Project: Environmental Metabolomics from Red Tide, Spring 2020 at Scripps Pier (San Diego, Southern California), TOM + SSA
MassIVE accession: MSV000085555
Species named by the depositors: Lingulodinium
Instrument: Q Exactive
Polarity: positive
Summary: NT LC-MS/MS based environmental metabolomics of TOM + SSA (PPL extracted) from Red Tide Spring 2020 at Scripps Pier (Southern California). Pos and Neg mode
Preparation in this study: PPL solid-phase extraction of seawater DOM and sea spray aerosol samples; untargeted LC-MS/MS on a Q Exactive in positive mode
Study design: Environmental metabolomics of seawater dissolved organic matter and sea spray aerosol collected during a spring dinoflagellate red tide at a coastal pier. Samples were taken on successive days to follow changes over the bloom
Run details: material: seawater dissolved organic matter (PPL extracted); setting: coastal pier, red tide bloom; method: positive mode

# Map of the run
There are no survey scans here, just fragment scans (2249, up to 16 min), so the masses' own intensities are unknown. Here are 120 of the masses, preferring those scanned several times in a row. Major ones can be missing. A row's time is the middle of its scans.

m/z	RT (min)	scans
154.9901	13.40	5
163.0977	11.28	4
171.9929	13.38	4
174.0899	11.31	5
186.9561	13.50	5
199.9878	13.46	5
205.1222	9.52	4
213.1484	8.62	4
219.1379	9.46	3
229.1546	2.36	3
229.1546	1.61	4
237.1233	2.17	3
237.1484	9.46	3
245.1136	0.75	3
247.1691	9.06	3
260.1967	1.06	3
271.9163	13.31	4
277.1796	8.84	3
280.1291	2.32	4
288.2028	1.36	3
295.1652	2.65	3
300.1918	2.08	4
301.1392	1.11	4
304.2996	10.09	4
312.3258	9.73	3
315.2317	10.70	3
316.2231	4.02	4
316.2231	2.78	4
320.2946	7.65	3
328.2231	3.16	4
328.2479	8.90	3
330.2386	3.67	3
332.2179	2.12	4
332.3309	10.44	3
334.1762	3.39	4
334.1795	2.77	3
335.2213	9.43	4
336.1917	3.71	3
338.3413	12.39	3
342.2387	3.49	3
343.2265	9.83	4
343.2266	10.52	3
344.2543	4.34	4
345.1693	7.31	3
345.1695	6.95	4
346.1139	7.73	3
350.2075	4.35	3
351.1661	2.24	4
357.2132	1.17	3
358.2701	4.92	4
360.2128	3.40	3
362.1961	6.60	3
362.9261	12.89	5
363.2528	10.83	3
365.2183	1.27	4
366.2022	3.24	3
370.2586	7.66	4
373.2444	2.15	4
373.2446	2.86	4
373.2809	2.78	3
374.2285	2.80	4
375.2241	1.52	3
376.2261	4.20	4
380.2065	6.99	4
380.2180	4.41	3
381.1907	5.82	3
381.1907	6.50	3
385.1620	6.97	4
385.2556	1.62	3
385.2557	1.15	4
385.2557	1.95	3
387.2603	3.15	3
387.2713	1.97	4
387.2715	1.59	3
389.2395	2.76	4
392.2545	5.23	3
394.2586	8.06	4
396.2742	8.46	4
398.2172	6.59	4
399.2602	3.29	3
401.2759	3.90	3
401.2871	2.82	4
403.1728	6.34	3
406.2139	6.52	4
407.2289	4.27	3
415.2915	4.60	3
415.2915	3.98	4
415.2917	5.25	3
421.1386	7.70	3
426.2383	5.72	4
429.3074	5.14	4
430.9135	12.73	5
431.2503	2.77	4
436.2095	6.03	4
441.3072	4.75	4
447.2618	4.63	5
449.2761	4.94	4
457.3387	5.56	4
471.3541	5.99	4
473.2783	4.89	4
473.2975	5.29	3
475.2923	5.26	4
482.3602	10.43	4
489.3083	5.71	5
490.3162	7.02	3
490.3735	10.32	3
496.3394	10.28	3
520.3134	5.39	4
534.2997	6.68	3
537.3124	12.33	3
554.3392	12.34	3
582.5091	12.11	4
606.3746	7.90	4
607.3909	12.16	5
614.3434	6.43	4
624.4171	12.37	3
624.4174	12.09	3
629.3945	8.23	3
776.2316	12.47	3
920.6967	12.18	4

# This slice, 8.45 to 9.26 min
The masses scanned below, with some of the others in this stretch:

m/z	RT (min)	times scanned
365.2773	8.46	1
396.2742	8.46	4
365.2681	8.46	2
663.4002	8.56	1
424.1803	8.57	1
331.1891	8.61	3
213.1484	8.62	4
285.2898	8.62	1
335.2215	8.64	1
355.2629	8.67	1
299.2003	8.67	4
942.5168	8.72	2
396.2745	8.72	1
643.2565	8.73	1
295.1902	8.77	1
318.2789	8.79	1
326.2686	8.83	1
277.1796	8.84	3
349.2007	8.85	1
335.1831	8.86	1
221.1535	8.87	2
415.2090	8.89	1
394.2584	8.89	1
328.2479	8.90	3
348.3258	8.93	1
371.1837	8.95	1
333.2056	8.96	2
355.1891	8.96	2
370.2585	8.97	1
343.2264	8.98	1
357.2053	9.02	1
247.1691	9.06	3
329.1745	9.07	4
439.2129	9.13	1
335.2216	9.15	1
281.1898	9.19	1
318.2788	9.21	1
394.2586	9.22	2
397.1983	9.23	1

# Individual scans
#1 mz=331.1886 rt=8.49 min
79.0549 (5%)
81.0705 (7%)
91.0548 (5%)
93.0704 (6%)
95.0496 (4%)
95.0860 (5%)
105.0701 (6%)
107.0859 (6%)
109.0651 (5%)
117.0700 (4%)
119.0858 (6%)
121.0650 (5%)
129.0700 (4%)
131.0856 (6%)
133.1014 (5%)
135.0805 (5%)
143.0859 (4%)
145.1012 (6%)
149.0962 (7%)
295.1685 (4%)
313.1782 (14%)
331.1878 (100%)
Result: Ion formula probably C18H28NaO4+. The call may need more than this one scan.
Peaks:
79.0549 C6H7+
81.0705 C6H9+
91.0548 C7H7+
93.0704 C7H9+
95.0496 C6H7O+
95.0860 C7H11+
105.0701 C8H9+
107.0859 C8H11+
109.0651 C7H9O+
117.0700 C9H9+
119.0858 C9H11+
121.0650 C8H9O+
129.0700 C10H9+
131.0856 C10H11+
133.1014 C10H13+
135.0805 C9H11O+
143.0859 C11H11+
145.1012 C11H13+
149.0962 C10H13O+
313.1782 C18H26NaO3+
331.1878 C18H28NaO4+ (precursor)

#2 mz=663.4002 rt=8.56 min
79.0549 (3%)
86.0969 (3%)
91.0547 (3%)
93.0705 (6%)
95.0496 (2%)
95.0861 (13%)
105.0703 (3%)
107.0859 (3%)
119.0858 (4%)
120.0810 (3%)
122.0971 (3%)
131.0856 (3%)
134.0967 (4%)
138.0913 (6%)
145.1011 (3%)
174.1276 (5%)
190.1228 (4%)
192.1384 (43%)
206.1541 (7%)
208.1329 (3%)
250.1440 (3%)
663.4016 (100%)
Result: Low-mass fragments fit 174.1276 C12H16N+, 145.1011 C11H13+, 138.0913 C8H12NO+, 134.0967 C9H12N+, 131.0856 C10H11+, 122.0971 C8H12N+, 119.0858 C9H11+, 107.0859 C8H11+, 105.0703 C8H9+, 95.0861 C7H11+, 95.0496 C6H7O+, 93.0705 C7H9+, 91.0547 C7H7+, 86.0969 C5H12N+. Candidate ion formulas, none certain: C39H55N2O7+ 0.39.

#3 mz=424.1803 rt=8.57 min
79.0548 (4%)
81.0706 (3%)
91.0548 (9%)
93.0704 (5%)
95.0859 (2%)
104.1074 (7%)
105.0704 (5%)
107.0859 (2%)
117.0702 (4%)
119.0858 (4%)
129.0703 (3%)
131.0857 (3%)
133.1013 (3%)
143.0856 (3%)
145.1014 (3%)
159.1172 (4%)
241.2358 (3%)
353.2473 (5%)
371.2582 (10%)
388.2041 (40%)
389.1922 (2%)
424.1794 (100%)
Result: Losses from the precursor: HCl to 388.2041. Low-mass fragments fit 159.1172 C12H15+, 145.1014 C11H13+, 143.0856 C11H11+, 133.1013 C10H13+, 131.0857 C10H11+, 129.0703 C10H9+, 119.0858 C9H11+, 117.0702 C9H9+, 107.0859 C8H11+, 105.0704 C8H9+, 104.1074 C5H14NO+, 95.0859 C7H11+, 93.0704 C7H9+, 91.0548 C7H7+, 79.0548 C6H7+.

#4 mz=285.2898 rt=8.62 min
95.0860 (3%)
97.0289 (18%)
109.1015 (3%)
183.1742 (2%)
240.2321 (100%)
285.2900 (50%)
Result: [M+H]+ of C17H36N2O; probably N-[3-(Dimethylamino)propyl]dodecanamide, CCCCCCCCCCCC(=O)NCCCN(C)C or a near isomer.
Peaks:
240.2321 C15H30NO+
285.2900 C17H37N2O+ (precursor)

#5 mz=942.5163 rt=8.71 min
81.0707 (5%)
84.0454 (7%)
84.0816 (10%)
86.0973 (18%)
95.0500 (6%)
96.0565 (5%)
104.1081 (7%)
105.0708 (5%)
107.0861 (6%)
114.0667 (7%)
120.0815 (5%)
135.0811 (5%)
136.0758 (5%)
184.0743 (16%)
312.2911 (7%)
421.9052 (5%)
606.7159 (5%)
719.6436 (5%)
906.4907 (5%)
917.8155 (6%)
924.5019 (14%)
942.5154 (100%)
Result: Low-mass fragments fit 136.0758 C8H10NO+, 135.0811 C9H11O+, 114.0667 C4H8N3O+, 107.0861 C8H11+.

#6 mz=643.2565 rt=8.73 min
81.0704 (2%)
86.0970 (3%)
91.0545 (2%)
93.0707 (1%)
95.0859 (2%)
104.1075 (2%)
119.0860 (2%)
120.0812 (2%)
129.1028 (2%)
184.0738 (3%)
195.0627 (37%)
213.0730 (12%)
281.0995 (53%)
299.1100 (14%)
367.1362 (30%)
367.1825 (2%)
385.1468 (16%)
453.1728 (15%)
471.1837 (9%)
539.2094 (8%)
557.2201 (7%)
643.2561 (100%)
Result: Tentatively CC(O)CC(=O)OC(C)CC(=O)OC(C)CC(=O)OC(C)CC(=O)OC(C)CC(=O)OC(C)CC(=O)OC(C)CC(=O)O (C28H44O15, [M+Na]+). Class: Carboxylic acids and derivatives.
Peaks:
195.0627 C8H12NaO4+
213.0730 C8H14NaO5+
281.0995 C12H18NaO6+
299.1100 C12H20NaO7+
367.1362 C16H24NaO8+
385.1468 C16H26NaO9+
453.1728 C20H30NaO10+
471.1837 C20H32NaO11+
539.2094 C24H36NaO12+
557.2201 C24H38NaO13+
643.2561 C28H44NaO15+ (precursor)
Candidates for C28H44O15 [M+Na]+, with the chance of each:
CC(O)CC(=O)OC(C)CC(=O)OC(C)CC(=O)OC(C)CC(=O)OC(C)CC(=O)OC(C)CC(=O)OC(C)CC(=O)O: 0.53
other: 0.47

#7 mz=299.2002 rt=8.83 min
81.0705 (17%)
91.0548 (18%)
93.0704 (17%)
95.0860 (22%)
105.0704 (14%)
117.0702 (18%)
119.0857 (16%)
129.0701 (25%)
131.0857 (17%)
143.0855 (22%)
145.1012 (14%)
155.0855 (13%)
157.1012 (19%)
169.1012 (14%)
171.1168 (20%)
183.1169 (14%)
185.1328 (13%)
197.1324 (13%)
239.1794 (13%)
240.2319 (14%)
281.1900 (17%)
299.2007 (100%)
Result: Composition C20H27O2+; not identified further.
Peaks:
81.0705 C6H9+
91.0548 C7H7+
93.0704 C7H9+
95.0860 C7H11+
105.0704 C8H9+
117.0702 C9H9+
119.0857 C9H11+
129.0701 C10H9+
131.0857 C10H11+
143.0855 C11H11+
145.1012 C11H13+
155.0855 C12H11+
157.1012 C12H13+
169.1012 C13H13+
171.1168 C13H15+
183.1169 C14H15+
185.1328 C14H17+
197.1324 C15H17+
239.1794 C18H23+
281.1900 C20H25O+
299.2007 C20H27O2+ (precursor)

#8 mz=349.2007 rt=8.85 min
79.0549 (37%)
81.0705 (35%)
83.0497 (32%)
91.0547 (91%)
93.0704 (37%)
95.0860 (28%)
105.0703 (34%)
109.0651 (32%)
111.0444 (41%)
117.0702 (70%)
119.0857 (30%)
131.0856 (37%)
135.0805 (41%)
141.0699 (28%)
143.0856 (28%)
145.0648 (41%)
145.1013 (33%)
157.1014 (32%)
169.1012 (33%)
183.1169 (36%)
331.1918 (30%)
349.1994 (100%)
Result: [M+H]+ of C20H28O5. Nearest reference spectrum 2(3H)-Furanone, 5-[4-[1-(acetyloxy)-4-oxo-5-[(2Z)-2-penten-1-yl]-2-cyclopenten-1-yl]butyl]dihydro-, CCC=CCC1C(=O)C=CC1(CCCCC1CCC(=O)O1)OC(C)=O; the fit is partial, so an isomer is as likely.
Peaks:
79.0549 C6H7+
81.0705 C6H9+
83.0497 C5H7O+
91.0547 C7H7+
93.0704 C7H9+
95.0860 C7H11+
105.0703 C8H9+
109.0651 C7H9O+
117.0702 C9H9+
119.0857 C9H11+
131.0856 C10H11+
141.0699 C11H9+
143.0856 C11H11+
145.0648 C10H9O+
145.1013 C11H13+
157.1014 C12H13+
169.1012 C13H13+
349.1994 C20H29O5+ (precursor)

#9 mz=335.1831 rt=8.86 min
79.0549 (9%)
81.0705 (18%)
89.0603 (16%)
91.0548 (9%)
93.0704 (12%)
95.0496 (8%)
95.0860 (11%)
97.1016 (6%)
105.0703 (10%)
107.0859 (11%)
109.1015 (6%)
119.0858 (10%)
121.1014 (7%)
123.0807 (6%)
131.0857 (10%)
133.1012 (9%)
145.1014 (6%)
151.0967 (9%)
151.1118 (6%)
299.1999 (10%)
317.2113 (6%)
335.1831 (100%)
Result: Ion formula probably C17H28NaO5+.
Peaks:
79.0549 C6H7+
81.0705 C6H9+
91.0548 C7H7+
93.0704 C7H9+
95.0496 C6H7O+
95.0860 C7H11+
97.1016 C7H13+
105.0703 C8H9+
107.0859 C8H11+
109.1015 C8H13+
119.0858 C9H11+
121.1014 C9H13+
123.0807 C8H11O+
131.0857 C10H11+
133.1012 C10H13+
145.1014 C11H13+
151.0967 C6H15O4+
151.1118 C10H15O+
335.1831 C17H28NaO5+ (precursor)

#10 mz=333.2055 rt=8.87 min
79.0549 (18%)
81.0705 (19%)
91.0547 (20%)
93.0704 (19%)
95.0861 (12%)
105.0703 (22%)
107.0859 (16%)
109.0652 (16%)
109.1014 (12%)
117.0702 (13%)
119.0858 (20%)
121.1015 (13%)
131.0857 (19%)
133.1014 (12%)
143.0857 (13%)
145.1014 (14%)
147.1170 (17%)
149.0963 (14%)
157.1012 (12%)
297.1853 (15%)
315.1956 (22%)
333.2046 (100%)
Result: Tentative: 5-[2-(furan-3-yl)ethyl]-8a-(hydroxymethyl)-5,6-dimethyl-3,4,4a,6,7,8-hexahydronaphthalene-1-carboxylic acid (C20H28O4, [M+H]+), CC1CCC2(CO)C(C(=O)O)=CCCC2C1(C)CCc1ccoc1, or a close isomer. Could also be 5-[2-(furan-3-yl)ethyl]-8-hydroxy-5,6,8a-trimethyl-3,4,4a,6,7,8-hexahydronaphthalene-1-carboxylic acid (CC1CC(O)C2(C)C(C(=O)O)=CCCC2C1(C)CCc1ccoc1).
Peaks:
79.0549 C6H7+
81.0705 C6H9+
91.0547 C7H7+
93.0704 C7H9+
95.0861 C7H11+
105.0703 C8H9+
107.0859 C8H11+
109.1014 C8H13+
117.0702 C9H9+
119.0858 C9H11+
121.1015 C9H13+
131.0857 C10H11+
133.1014 C10H13+
143.0857 C11H11+
145.1014 C11H13+
147.1170 C11H15+
149.0963 C10H13O+
157.1012 C12H13+
297.1853 C20H25O2+
315.1956 C20H27O3+
333.2046 C20H29O4+ (precursor)

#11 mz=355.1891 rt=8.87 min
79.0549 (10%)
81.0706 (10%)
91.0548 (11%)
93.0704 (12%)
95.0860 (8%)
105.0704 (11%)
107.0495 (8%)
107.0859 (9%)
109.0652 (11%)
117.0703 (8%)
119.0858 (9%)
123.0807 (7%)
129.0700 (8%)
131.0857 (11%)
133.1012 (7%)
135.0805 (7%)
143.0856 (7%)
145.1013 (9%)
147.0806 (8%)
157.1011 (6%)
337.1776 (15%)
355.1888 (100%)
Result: Ion formula probably C20H28NaO4+.
Peaks:
79.0549 C6H7+
81.0706 C6H9+
91.0548 C7H7+
93.0704 C7H9+
95.0860 C7H11+
105.0704 C8H9+
107.0495 C7H7O+
107.0859 C8H11+
109.0652 C7H9O+
117.0703 C9H9+
119.0858 C9H11+
123.0807 C8H11O+
129.0700 C10H9+
131.0857 C10H11+
133.1012 C10H13+
135.0805 C9H11O+
143.0856 C11H11+
145.1013 C11H13+
147.0806 C10H11O+
157.1011 C12H13+
337.1776 C20H26NaO3+
355.1888 C20H28NaO4+ (precursor)

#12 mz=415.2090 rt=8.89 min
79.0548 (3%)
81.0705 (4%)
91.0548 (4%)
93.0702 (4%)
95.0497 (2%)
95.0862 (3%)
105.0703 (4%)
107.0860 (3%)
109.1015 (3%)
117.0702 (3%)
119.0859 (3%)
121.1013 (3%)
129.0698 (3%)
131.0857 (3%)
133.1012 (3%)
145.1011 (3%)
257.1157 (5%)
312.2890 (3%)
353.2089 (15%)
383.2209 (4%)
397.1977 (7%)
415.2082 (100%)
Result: Low-mass fragments fit 145.1011 C11H13+, 133.1012 C10H13+, 131.0857 C10H11+, 129.0698 C10H9+, 121.1013 C9H13+, 119.0859 C9H11+, 117.0702 C9H9+, 109.1015 C8H13+, 107.0860 C8H11+, 105.0703 C8H9+, 95.0497 C6H7O+, 93.0702 C7H9+, 91.0548 C7H7+, 79.0548 C6H7+.

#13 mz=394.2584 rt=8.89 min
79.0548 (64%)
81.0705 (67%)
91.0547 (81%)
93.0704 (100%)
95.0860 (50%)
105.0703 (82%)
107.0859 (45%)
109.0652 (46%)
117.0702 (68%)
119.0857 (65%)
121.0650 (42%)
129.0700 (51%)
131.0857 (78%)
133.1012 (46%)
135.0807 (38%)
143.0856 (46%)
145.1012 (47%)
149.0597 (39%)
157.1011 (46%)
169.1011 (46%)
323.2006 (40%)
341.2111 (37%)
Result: C22H36NO5+; most likely C22H32O5 as [M+NH4]+. No structure assigned.
Peaks:
79.0548 C6H7+
81.0705 C6H9+
91.0547 C7H7+
93.0704 C7H9+
95.0860 C7H11+
105.0703 C8H9+
107.0859 C8H11+
109.0652 C7H9O+
117.0702 C9H9+
119.0857 C9H11+
121.0650 C8H9O+
129.0700 C10H9+
131.0857 C10H11+
133.1012 C10H13+
135.0807 C9H11O+
143.0856 C11H11+
145.1012 C11H13+
149.0597 C9H9O2+
157.1011 C12H13+
169.1011 C13H13+
323.2006 C22H27O2+
341.2111 C22H29O3+

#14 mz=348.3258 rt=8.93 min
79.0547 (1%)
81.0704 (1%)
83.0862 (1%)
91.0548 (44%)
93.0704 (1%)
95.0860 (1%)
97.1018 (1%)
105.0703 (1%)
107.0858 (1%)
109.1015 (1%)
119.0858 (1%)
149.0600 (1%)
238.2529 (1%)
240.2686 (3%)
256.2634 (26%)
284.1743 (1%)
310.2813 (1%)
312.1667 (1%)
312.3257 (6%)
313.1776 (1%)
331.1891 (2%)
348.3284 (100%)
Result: Composition C23H42NO+; not identified further. Class: Benzene and substituted derivatives.
Peaks:
91.0548 C7H7+
240.2686 C16H34N+
256.2634 C16H34NO+
348.3284 C23H42NO+ (precursor)

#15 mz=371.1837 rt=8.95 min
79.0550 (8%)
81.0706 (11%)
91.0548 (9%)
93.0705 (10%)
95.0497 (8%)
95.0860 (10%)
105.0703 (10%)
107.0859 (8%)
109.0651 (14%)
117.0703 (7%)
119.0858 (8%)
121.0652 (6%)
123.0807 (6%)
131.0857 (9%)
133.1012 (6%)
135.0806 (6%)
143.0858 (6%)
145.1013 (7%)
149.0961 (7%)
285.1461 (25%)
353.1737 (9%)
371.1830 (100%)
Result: Composition C20H28NaO5+; not identified further. Another ion of the same compound would help confirm this.
Peaks:
79.0550 C6H7+
81.0706 C6H9+
91.0548 C7H7+
93.0705 C7H9+
95.0497 C6H7O+
95.0860 C7H11+
105.0703 C8H9+
107.0859 C8H11+
109.0651 C7H9O+
117.0703 C9H9+
119.0858 C9H11+
121.0652 C8H9O+
123.0807 C8H11O+
131.0857 C10H11+
133.1012 C10H13+
135.0806 C9H11O+
143.0858 C11H11+
145.1013 C11H13+
149.0961 C10H13O+
285.1461 C16H22NaO3+
353.1737 C20H26NaO4+
371.1830 C20H28NaO5+ (precursor)

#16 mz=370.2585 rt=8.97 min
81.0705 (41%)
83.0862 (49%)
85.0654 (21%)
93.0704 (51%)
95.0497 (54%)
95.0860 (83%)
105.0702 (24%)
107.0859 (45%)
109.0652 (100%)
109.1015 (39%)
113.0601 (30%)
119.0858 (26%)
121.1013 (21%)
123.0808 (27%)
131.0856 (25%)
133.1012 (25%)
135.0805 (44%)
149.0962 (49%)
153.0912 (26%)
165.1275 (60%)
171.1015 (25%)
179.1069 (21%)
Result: C20H36NO5+; most likely C20H32O5 as [M+NH4]+. No structure assigned.
Peaks:
81.0705 C6H9+
83.0862 C6H11+
85.0654 C5H9O+
93.0704 C7H9+
95.0497 C6H7O+
95.0860 C7H11+
105.0702 C8H9+
107.0859 C8H11+
109.0652 C7H9O+
109.1015 C8H13+
113.0601 C6H9O2+
119.0858 C9H11+
121.1013 C9H13+
123.0808 C8H11O+
131.0856 C10H11+
133.1012 C10H13+
135.0805 C9H11O+
149.0962 C10H13O+
153.0912 C9H13O2+
165.1275 C11H17O+
171.1015 C9H15O3+
179.1069 C11H15O2+

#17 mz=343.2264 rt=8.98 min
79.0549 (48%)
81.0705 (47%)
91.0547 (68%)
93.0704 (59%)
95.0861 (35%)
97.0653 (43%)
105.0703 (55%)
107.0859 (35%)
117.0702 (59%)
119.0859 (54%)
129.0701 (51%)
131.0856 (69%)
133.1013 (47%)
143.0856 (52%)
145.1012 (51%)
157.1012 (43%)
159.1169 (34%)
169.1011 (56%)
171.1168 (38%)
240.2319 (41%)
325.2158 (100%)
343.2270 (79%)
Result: C22H31O3+; most likely C22H30O3 as [M+H]+. No structure assigned.
Peaks:
79.0549 C6H7+
81.0705 C6H9+
91.0547 C7H7+
93.0704 C7H9+
95.0861 C7H11+
97.0653 C6H9O+
105.0703 C8H9+
107.0859 C8H11+
117.0702 C9H9+
119.0859 C9H11+
129.0701 C10H9+
131.0856 C10H11+
133.1013 C10H13+
143.0856 C11H11+
145.1012 C11H13+
157.1012 C12H13+
159.1169 C12H15+
169.1011 C13H13+
171.1168 C13H15+
343.2270 C22H31O3+ (precursor)
Candidates, with the chance of each:
Iloprost, CC#CCC(C)C(O)C=CC1C(O)CC2CC(=CCCCC(=O)O)CC21 as [M+H-H2O]+: 0.11
CC12CCC3C(CC(O)C45CC4CCC35C)C1CCC21C=CC(=O)O1 as [M+H]+: 0.04
CCC=CCC1OC1=CC=CCC=CCC=CCC=CCCC(=O)O as [M+H]+: 0.03
other: 0.82

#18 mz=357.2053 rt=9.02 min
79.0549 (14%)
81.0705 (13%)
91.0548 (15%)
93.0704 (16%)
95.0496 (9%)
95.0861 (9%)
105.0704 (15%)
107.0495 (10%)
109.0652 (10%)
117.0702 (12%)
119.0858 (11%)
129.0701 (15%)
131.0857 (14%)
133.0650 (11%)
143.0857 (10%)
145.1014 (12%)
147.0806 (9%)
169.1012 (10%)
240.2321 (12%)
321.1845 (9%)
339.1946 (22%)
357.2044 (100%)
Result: Losses from the precursor: H2O to 339.1946, 2 H2O to 321.1845. Low-mass fragments fit 169.1012 C13H13+, 145.1014 C11H13+, 143.0857 C11H11+, 131.0857 C10H11+, 129.0701 C10H9+, 119.0858 C9H11+, 117.0702 C9H9+, 109.0652 C7H9O+, 107.0495 C7H7O+, 105.0704 C8H9+, 95.0861 C7H11+, 95.0496 C6H7O+, 93.0704 C7H9+, 91.0548 C7H7+.

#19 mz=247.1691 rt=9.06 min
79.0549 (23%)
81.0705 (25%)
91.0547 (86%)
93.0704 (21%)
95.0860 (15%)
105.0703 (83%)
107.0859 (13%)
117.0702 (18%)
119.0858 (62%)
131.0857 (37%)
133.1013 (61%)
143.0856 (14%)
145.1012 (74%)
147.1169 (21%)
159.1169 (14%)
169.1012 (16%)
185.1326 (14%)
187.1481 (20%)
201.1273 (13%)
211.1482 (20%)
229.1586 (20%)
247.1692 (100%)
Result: Composition C16H23O2+; not identified further.
Peaks:
79.0549 C6H7+
81.0705 C6H9+
91.0547 C7H7+
93.0704 C7H9+
95.0860 C7H11+
105.0703 C8H9+
107.0859 C8H11+
117.0702 C9H9+
119.0858 C9H11+
131.0857 C10H11+
133.1013 C10H13+
143.0856 C11H11+
145.1012 C11H13+
147.1169 C11H15+
159.1169 C12H15+
169.1012 C13H13+
185.1326 C14H17+
187.1481 C14H19+
201.1273 C14H17O+
211.1482 C16H19+
229.1586 C16H21O+
247.1692 C16H23O2+ (precursor)

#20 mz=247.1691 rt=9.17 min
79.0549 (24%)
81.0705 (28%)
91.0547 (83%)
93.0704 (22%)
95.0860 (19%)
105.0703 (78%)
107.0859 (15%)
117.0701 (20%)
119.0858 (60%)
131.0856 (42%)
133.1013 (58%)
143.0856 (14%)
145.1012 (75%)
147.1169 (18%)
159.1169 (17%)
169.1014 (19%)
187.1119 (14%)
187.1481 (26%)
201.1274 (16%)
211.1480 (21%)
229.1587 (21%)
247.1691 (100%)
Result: Composition C16H23O2+; not identified further.
Peaks:
79.0549 C6H7+
81.0705 C6H9+
91.0547 C7H7+
93.0704 C7H9+
95.0860 C7H11+
105.0703 C8H9+
107.0859 C8H11+
117.0701 C9H9+
119.0858 C9H11+
131.0856 C10H11+
133.1013 C10H13+
143.0856 C11H11+
145.1012 C11H13+
147.1169 C11H15+
159.1169 C12H15+
169.1014 C13H13+
187.1119 C13H15O+
187.1481 C14H19+
201.1274 C14H17O+
211.1480 C16H19+
229.1587 C16H21O+
247.1691 C16H23O2+ (precursor)

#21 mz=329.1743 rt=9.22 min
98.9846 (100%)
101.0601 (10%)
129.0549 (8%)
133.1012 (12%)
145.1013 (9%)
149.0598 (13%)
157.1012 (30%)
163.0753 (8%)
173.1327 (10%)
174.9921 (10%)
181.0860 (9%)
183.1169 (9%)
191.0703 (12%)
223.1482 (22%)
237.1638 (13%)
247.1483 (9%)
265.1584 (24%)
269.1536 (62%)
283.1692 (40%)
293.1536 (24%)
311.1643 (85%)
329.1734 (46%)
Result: Composition C20H25O4+; not identified further.
Peaks:
101.0601 C5H9O2+
129.0549 C6H9O3+
133.1012 C10H13+
145.1013 C11H13+
149.0598 C9H9O2+
157.1012 C12H13+
163.0753 C10H11O2+
173.1327 C13H17+
181.0860 C10H13O3+
183.1169 C14H15+
191.0703 C11H11O3+
223.1482 C17H19+
237.1638 C18H21+
247.1483 C19H19+
265.1584 C19H21O+
269.1536 C18H21O2+
283.1692 C19H23O2+
293.1536 C20H21O2+
311.1643 C20H23O3+
329.1734 C20H25O4+ (precursor)

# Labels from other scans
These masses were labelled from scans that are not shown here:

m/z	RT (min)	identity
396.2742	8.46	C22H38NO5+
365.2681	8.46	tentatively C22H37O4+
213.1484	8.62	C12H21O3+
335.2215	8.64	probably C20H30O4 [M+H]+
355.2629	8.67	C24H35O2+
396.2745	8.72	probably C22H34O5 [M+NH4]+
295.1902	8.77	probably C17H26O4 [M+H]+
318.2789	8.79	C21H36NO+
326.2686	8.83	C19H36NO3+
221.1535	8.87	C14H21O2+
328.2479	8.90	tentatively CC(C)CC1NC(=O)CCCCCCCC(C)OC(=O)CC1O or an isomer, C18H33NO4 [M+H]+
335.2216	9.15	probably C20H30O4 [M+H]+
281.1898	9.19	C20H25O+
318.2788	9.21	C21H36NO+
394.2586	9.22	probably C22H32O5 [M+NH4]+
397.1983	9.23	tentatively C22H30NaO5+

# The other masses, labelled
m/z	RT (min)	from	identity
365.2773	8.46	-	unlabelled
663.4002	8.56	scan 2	unlabelled
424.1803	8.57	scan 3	unlabelled
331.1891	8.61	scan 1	tentatively C18H28NaO4+
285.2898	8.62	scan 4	likely N-[3-(Dimethylamino)propyl]dodecanamide or an isomer, C17H36N2O [M+H]+, usually a lab contaminant
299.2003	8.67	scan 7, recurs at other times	C20H27O2+ (perhaps background, or a peak's tail)
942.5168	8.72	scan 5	unlabelled
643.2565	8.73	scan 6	tentatively CC(O)CC(=O)OC(C)CC(=O)OC(C)CC(=O)OC(C)CC(=O)OC(C)CC(=O)OC(C)CC(=O)OC(C)CC(=O)O, C28H44O15 [M+Na]+, usually a lab contaminant
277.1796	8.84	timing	probably [M+H-H2O]+ of the molecule that gives 295.1902 (C17H26O4)
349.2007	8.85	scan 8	tentatively 2(3H)-Furanone, 5-[4-[1-(acetyloxy)-4-oxo-5-[(2Z)-2-penten-1-yl]-2-cyclopenten-1-yl]butyl]dihydro- or an isomer, C20H28O5 [M+H]+
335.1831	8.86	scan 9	tentatively C17H28NaO5+
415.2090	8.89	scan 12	unlabelled
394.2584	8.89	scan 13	probably C22H32O5 [M+NH4]+
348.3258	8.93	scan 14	C23H42NO+
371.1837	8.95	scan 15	probably C20H28NaO5+
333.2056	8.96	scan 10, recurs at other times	tentatively 5-[2-(furan-3-yl)ethyl]-8a-(hydroxymethyl)-5,6-dimethyl-3,4,4a,6,7,8-hexahydronaphthalene-1-carboxylic acid or an isomer, C20H28O4 [M+H]+ (perhaps background, or a peak's tail)
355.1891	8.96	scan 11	tentatively C20H28NaO4+
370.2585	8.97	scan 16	probably C20H32O5 [M+NH4]+
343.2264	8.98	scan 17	probably C22H30O3 [M+H]+
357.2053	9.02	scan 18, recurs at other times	unlabelled (perhaps background, or a peak's tail)
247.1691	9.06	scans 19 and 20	C16H23O2+
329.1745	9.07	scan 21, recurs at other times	C20H25O4+ (perhaps background, or a peak's tail)
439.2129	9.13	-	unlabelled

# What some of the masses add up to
- At 8.77 min, 2 masses probably come from one molecule, C17H26O4: 295.1902 [M+H]+ and 277.1796 [M+H-H2O]+.